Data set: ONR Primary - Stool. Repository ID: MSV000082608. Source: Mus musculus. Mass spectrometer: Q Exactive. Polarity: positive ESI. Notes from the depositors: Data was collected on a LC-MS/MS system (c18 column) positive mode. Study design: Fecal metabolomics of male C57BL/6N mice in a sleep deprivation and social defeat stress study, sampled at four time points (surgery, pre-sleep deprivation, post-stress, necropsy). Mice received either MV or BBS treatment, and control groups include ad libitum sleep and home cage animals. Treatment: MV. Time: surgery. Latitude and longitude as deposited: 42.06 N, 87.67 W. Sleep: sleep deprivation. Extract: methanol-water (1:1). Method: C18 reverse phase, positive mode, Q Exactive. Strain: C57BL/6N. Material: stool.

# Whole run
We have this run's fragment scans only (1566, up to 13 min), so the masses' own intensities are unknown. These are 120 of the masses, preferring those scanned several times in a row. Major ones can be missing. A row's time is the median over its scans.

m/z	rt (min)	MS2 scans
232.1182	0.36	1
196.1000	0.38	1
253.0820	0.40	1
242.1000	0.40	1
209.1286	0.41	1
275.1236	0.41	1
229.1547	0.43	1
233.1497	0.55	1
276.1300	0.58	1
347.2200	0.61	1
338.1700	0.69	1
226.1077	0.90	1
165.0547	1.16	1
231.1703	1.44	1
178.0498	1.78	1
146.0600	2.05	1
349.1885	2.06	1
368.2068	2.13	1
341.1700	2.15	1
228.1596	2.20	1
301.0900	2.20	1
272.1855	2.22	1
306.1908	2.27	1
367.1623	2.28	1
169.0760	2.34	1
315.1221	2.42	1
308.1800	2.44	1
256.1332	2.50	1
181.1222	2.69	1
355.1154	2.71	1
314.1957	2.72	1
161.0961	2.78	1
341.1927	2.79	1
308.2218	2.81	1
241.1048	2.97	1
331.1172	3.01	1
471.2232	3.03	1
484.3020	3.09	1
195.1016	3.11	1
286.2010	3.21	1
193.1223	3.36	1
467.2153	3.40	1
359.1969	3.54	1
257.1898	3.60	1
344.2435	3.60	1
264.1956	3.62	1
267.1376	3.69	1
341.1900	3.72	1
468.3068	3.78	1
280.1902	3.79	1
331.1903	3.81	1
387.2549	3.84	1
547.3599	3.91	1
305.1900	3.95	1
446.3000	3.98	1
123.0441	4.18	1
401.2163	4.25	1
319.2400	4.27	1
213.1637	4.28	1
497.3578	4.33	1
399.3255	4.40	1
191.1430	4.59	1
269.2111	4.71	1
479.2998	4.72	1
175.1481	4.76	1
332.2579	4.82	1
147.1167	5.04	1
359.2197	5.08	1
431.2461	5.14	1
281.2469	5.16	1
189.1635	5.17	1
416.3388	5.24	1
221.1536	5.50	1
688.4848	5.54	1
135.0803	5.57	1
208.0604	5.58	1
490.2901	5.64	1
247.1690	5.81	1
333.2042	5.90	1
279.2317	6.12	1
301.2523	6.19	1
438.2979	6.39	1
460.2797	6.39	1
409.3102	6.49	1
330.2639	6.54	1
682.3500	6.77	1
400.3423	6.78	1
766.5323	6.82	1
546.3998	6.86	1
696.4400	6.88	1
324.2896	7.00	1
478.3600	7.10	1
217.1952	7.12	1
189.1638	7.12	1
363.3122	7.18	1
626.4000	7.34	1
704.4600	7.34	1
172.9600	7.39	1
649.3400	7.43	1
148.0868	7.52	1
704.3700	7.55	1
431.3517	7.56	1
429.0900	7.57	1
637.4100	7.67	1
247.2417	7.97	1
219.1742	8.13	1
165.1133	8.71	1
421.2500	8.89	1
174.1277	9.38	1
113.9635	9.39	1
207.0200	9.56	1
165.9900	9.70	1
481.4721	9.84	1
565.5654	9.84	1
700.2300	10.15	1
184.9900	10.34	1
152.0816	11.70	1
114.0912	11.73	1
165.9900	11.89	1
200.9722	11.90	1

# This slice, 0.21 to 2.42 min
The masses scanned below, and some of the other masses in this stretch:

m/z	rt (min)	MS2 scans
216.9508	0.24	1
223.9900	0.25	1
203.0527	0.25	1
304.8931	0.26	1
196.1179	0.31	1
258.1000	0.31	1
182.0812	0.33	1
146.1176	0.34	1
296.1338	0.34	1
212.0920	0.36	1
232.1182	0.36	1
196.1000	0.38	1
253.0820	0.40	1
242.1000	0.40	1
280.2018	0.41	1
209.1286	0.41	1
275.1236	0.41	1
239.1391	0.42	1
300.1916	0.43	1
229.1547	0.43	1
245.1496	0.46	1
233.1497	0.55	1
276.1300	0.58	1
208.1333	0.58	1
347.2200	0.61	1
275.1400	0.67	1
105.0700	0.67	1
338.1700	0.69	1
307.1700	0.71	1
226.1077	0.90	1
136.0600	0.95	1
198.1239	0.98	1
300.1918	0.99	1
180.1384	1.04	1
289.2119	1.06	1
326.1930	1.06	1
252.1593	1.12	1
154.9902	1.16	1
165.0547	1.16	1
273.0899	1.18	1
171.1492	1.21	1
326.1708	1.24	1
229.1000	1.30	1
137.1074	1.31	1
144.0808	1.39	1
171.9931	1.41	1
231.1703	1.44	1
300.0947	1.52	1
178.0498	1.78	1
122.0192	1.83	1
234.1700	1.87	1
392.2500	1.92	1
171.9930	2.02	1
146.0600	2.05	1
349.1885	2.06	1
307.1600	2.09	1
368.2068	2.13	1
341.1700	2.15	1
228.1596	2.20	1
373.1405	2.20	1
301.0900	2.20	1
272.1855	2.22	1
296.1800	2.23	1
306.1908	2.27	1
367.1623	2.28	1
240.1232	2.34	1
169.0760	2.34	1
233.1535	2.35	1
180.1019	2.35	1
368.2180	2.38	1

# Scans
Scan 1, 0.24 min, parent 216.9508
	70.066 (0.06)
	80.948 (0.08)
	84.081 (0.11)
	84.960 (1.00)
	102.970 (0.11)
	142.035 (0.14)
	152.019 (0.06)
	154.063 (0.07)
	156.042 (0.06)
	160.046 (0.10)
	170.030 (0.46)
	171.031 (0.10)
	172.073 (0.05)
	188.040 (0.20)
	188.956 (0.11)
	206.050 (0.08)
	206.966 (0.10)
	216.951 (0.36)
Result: Reads as inorganic or metal-containing ion. A better scan would help confirm this.

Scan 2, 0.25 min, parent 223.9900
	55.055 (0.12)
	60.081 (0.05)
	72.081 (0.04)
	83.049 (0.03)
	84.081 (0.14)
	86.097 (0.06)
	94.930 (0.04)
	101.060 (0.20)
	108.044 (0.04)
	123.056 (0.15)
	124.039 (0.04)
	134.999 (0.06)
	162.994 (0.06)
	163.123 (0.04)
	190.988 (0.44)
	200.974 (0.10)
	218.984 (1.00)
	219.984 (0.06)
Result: Reads as inorganic or metal-containing ion. A better scan would help confirm this.

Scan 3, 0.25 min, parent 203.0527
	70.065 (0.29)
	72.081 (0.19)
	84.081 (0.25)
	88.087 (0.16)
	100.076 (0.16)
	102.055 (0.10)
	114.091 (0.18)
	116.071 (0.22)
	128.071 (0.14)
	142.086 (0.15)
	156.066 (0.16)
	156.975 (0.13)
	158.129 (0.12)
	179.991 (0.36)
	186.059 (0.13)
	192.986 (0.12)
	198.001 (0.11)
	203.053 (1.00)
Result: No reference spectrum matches. No formula scored well.

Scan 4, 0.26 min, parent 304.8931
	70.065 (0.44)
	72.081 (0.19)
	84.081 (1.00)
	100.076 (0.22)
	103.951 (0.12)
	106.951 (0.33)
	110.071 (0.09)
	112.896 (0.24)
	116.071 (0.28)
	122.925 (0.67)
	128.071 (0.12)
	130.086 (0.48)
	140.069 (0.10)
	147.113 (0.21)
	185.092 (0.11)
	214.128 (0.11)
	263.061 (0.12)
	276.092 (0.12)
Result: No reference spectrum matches. No formula scored well. Fragments with one fitting formula: 100.076 C5H10NO+, 84.081 C5H10N+, 72.081 C4H10N+, 70.065 C4H8N+. Often a marker: 84.081 (lysine or pipecolate immonium), 70.065 (proline immonium); isomers are possible.

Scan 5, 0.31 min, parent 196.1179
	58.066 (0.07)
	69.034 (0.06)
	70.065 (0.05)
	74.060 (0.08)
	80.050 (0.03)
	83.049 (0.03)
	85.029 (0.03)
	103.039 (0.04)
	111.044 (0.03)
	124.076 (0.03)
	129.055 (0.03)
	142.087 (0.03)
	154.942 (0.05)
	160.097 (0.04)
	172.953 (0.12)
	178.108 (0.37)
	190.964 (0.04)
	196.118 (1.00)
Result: Tentatively meglumine, CNCC(O)C(O)C(O)C(O)CO or a related isomer (C7H17NO5, [M+H]+).
Assigned peaks:
  58.066 C3H8N+
  69.034 C4H5O+
  70.065 C4H8N+
  74.060 C3H8NO+
  80.050 C5H6N+
  83.049 C5H7O+
  85.029 C4H5O2+
  103.039 C4H7O3+
  111.044 C6H7O2+
  124.076 C7H10NO+
  129.055 C6H9O3+
  142.087 C7H12NO2+
  160.097 C7H14NO3+
  178.108 C7H16NO4+
  196.118 precursor
Candidates for C7H17NO5 [M+H]+, with the chance of each:
  meglumine, CNCC(O)C(O)C(O)C(O)CO 33%
  none of these 67%

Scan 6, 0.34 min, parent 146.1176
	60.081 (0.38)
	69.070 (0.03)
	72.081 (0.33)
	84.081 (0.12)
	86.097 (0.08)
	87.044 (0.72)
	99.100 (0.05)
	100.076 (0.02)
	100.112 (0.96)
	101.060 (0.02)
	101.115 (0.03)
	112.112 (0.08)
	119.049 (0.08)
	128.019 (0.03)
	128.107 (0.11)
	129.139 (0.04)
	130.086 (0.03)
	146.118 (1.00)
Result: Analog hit: 3-hydroxybutyroyl 2-aminopentanoic acid | CCCC(NC(=O)CC(C)O)C(=O)O | [M+H]+ | delta -58.0055 | -C2H2O2. Likely C7H15NO2, observed as [M+H]+. The link is tentative.
Assigned peaks:
  60.081 C3H10N+
  72.081 C4H10N+
  87.044 C4H7O2+
  100.112 C6H14N+
  128.107 C7H14NO+
  146.118 precursor

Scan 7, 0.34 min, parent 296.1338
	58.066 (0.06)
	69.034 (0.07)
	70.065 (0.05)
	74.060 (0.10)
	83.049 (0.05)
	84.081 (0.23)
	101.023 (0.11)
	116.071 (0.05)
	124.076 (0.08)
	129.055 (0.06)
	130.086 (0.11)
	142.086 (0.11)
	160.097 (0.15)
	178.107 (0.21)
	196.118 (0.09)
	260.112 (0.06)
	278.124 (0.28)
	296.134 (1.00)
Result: Ion C11H22NO8+, likely [M+H]+ of C11H21NO8; structure open.
Assigned peaks:
  58.066 C3H8N+
  69.034 C4H5O+
  70.065 C4H8N+
  74.060 C3H8NO+
  83.049 C5H7O+
  84.081 C5H10N+
  101.023 C4H5O3+
  116.071 C5H10NO2+
  124.076 C7H10NO+
  129.055 C6H9O3+
  130.086 C6H12NO2+
  142.086 C7H12NO2+
  160.097 C7H14NO3+
  178.107 C7H16NO4+
  196.118 C7H18NO5+
  260.112 C11H18NO6+
  278.124 C11H20NO7+
  296.134 precursor

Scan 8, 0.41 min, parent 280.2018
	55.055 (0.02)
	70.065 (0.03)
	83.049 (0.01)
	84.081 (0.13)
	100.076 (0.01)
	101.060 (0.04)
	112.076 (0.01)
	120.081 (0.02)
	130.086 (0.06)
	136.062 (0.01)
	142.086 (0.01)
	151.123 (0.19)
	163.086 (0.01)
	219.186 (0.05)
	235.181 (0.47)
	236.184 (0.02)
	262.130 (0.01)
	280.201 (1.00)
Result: Best ion formula, uncertain: C15H26N3O2+.
Assigned peaks:
  70.065 C4H8N+
  84.081 C5H10N+
  101.060 C5H9O2+
  130.086 C6H12NO2+
  151.123 C9H15N2+
  219.186 C14H23N2+
  235.181 C14H23N2O+
  280.201 precursor

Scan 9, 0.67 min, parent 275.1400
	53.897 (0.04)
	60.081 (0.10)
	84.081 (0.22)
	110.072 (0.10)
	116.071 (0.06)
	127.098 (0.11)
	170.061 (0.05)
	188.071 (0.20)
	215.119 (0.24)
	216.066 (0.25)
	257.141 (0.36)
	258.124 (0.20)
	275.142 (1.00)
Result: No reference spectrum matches. No formula scored well. Losses from the precursor: C3H9N to 216.066, C2H4O2 to 215.119. Fragments with one fitting formula: 116.071 C5H10NO2+, 84.081 C5H10N+, 60.081 C3H10N+. Often a marker: 84.081 (lysine or pipecolate immonium); isomers are possible.

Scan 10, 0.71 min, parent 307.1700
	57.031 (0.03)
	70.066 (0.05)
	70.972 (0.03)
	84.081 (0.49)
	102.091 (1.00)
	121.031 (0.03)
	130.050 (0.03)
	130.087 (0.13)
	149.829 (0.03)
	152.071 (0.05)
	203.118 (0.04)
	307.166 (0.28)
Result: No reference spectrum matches. No formula scored well. Fragments with one fitting formula: 130.087 C6H12NO2+, 102.091 C5H12NO+, 84.081 C5H10N+, 70.066 C4H8N+. Often a marker: 84.081 (lysine or pipecolate immonium); isomers are possible.

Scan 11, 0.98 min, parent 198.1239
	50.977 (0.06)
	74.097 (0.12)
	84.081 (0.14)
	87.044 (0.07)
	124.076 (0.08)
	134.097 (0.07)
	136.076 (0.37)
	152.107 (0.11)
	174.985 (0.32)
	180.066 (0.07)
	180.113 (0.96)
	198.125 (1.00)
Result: Best ion formula, uncertain: C9H16N3O2+.
Assigned peaks:
  74.097 C4H12N+
  84.081 C5H10N+
  87.044 C4H7O2+
  124.076 C7H10NO+
  136.076 C8H10NO+
  180.113 C9H14N3O+
  198.125 precursor

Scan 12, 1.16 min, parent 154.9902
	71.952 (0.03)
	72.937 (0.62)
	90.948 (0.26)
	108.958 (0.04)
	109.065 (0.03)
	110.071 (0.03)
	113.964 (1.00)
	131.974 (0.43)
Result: Reads as inorganic or metal-containing ion.

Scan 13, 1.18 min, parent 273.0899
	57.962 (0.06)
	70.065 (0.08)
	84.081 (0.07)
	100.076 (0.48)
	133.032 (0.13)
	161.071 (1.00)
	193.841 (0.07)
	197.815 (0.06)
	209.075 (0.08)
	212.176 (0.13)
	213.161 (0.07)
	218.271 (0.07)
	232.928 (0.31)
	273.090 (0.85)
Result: Ion C11H17N2O4S+, likely [M+H]+ of C11H16N2O4S; structure open. A better scan would help confirm this.
Assigned peaks:
  70.065 C4H8N+
  84.081 C5H10N+
  100.076 C5H10NO+
  133.032 C5H9O2S+
  161.071 C9H9N2O+
  209.075 C10H13N2OS+
  273.090 precursor

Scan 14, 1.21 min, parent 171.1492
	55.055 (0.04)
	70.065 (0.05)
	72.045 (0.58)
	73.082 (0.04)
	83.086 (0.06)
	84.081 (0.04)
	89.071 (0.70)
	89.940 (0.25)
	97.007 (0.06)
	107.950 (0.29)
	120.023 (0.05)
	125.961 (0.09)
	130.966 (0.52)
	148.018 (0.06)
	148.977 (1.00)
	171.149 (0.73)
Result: Best ion formula, uncertain: C9H19N2O+. Much of the strong signal is not assigned to this ion.

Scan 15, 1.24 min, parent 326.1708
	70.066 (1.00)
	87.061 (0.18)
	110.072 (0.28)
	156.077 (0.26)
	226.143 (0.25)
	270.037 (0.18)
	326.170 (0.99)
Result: Best ion formula, uncertain: C15H24N3O5+. A better scan would help confirm this.
Assigned peaks:
  70.066 C4H8N+
  110.072 C5H8N3+
  156.077 C6H10N3O2+
  226.143 C12H20NO3+
  326.170 precursor

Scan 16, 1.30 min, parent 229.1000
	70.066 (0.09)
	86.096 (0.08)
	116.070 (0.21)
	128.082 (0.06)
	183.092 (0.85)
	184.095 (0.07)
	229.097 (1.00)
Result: Ion C13H13N2O2+, likely [M+H]+ of C13H12N2O2; structure open.
Assigned peaks:
  70.066 C4H8N+
  183.092 C12H11N2+
  229.097 precursor

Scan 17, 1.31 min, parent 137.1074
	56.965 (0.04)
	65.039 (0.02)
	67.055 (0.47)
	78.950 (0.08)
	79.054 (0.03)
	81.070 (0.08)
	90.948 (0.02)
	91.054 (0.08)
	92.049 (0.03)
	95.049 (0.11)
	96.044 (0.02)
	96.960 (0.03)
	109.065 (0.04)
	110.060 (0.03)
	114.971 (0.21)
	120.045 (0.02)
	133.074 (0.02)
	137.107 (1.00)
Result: Best ion formula, uncertain: C8H13N2+. This ion alone may not settle the call.
Assigned peaks:
  65.039 C5H5+
  67.055 C5H7+
  79.054 C6H7+
  81.070 C6H9+
  91.054 C7H7+
  92.049 C6H6N+
  137.107 precursor

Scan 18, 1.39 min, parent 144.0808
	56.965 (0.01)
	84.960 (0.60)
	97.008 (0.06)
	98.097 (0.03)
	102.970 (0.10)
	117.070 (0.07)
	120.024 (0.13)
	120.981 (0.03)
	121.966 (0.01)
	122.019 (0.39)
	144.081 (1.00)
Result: Best ion formula, uncertain: C10H10N+. This ion alone may not settle the call. Much of the strong signal is not assigned to this ion.

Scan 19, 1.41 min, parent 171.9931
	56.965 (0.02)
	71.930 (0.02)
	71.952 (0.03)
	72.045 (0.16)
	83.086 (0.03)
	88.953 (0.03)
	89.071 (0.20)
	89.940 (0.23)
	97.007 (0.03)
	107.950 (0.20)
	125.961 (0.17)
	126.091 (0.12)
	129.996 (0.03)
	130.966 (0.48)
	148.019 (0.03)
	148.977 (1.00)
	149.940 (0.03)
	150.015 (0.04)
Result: Reads as inorganic or metal-containing ion.

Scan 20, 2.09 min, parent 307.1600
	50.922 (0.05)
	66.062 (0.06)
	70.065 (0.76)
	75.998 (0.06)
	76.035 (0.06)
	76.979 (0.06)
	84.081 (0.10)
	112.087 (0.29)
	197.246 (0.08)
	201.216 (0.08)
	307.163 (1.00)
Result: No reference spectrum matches. No formula scored well. Fragments with one fitting formula: 112.087 C5H10N3+, 84.081 C5H10N+, 70.065 C4H8N+. Often a marker: 70.065 (proline immonium); isomers are possible.

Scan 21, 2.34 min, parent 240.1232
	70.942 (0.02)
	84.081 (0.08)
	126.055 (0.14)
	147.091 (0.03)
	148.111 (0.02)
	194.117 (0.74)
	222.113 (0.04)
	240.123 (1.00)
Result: Ion C12H18NO4+, likely [M+H]+ of C12H17NO4; structure open. Class: Carboxylic acids and derivatives.
Assigned peaks:
  84.081 C5H10N+
  126.055 C6H8NO2+
  194.117 C11H16NO2+
  222.113 C12H16NO3+
  240.123 precursor

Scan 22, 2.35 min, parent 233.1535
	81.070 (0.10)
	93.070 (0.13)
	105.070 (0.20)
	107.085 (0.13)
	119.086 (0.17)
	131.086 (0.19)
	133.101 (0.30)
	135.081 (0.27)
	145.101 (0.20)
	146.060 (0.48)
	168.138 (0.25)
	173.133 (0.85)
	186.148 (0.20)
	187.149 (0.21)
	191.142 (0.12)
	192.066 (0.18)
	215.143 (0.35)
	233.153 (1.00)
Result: The ion is C15H21O2+.
Assigned peaks:
  81.070 C6H9+
  93.070 C7H9+
  105.070 C8H9+
  107.085 C8H11+
  119.086 C9H11+
  131.086 C10H11+
  133.101 C10H13+
  135.081 C9H11O+
  145.101 C11H13+
  173.133 C13H17+
  187.149 C14H19+
  215.143 C15H19O+
  233.153 precursor

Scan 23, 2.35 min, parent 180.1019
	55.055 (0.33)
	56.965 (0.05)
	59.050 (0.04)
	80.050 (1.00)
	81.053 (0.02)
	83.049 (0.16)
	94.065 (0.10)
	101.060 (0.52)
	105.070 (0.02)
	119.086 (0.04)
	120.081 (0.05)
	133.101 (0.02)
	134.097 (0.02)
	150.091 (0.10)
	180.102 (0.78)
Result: The ion is C10H14NO2+.
Assigned peaks:
  55.055 C4H7+
  59.050 C3H7O+
  80.050 C5H6N+
  83.049 C5H7O+
  94.065 C6H8N+
  101.060 C5H9O2+
  119.086 C9H11+
  120.081 C8H10N+
  150.091 C9H12NO+
  180.102 precursor
Candidates for C10H14NO2 [M]+, with the chance of each:
  carboxybutylpyridinium, O=C(O)CCCC[n+]1ccccc1 29%
  none of these 71%

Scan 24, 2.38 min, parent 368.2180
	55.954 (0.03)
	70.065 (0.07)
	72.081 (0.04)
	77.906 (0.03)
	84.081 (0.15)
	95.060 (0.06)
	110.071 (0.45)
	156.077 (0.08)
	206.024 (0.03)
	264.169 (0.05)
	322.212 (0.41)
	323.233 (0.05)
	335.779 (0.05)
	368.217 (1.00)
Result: Ion C18H30N3O5+, likely [M+H]+ of C18H29N3O5; structure open.
Assigned peaks:
  70.065 C4H8N+
  72.081 C4H10N+
  84.081 C5H10N+
  95.060 C5H7N2+
  110.071 C5H8N3+
  156.077 C6H10N3O2+
  322.212 C17H28N3O3+
  368.217 precursor
Candidates for C18H29N3O5 [M+H]+, with the chance of each:
  O=C(O)CCCCCCCCCCC(=O)NC(Cc1cnc[nH]1)C(=O)O (in silico) 21%
  none of these 79%

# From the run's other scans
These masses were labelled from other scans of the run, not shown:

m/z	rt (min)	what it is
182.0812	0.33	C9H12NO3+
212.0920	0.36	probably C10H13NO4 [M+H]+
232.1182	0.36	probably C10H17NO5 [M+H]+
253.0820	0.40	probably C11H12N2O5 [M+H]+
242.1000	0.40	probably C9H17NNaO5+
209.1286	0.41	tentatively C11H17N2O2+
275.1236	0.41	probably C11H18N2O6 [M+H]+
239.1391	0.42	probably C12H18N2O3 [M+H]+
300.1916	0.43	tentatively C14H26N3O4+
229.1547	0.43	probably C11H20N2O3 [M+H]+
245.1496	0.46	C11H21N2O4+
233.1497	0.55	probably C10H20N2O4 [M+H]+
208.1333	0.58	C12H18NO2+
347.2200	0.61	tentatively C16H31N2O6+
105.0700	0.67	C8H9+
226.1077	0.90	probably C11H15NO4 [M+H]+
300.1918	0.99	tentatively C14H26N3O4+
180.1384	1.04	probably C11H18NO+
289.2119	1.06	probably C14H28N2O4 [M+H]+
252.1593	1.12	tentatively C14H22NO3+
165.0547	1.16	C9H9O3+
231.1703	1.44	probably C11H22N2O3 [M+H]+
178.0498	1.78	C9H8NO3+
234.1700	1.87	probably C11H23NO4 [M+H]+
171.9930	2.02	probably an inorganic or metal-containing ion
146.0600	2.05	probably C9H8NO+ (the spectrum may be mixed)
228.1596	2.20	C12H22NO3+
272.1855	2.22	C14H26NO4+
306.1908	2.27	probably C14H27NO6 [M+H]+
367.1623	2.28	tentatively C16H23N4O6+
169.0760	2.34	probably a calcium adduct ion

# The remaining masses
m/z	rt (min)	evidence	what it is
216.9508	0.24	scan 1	probably an inorganic or metal-containing ion
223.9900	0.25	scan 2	probably an inorganic or metal-containing ion
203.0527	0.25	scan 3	no label
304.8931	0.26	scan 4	no label
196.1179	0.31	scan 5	tentatively meglumine or an isomer, C7H17NO5 [M+H]+
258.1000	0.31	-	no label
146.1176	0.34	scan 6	probably C7H15NO2 [M+H]+
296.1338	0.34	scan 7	probably C11H21NO8 [M+H]+
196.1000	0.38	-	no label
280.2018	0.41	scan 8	tentatively C15H26N3O2+
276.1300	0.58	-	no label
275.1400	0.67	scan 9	no label
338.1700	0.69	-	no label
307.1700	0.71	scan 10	no label
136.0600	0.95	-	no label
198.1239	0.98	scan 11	tentatively C9H16N3O2+
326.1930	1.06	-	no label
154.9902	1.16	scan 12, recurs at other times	probably an inorganic or metal-containing ion (perhaps background, or a peak's tail)
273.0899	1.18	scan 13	probably C11H16N2O4S [M+H]+
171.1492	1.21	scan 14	tentatively C9H19N2O+ (the spectrum may be mixed)
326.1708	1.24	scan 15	tentatively C15H24N3O5+
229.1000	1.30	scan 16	probably C13H12N2O2 [M+H]+
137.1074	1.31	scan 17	tentatively C8H13N2+
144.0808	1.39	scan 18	tentatively C10H10N+ (the spectrum may be mixed)
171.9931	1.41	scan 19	probably an inorganic or metal-containing ion
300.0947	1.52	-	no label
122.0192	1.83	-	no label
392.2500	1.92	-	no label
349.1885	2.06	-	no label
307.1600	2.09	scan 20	no label
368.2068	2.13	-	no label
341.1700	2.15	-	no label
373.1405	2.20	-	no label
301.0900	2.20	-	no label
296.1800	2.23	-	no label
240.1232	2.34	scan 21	probably C12H17NO4 [M+H]+
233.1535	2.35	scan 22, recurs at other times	C15H21O2+ (perhaps background, or a peak's tail)
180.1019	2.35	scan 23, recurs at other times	C10H14NO2+ (perhaps background, or a peak's tail)
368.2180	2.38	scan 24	probably C18H29N3O5 [M+H]+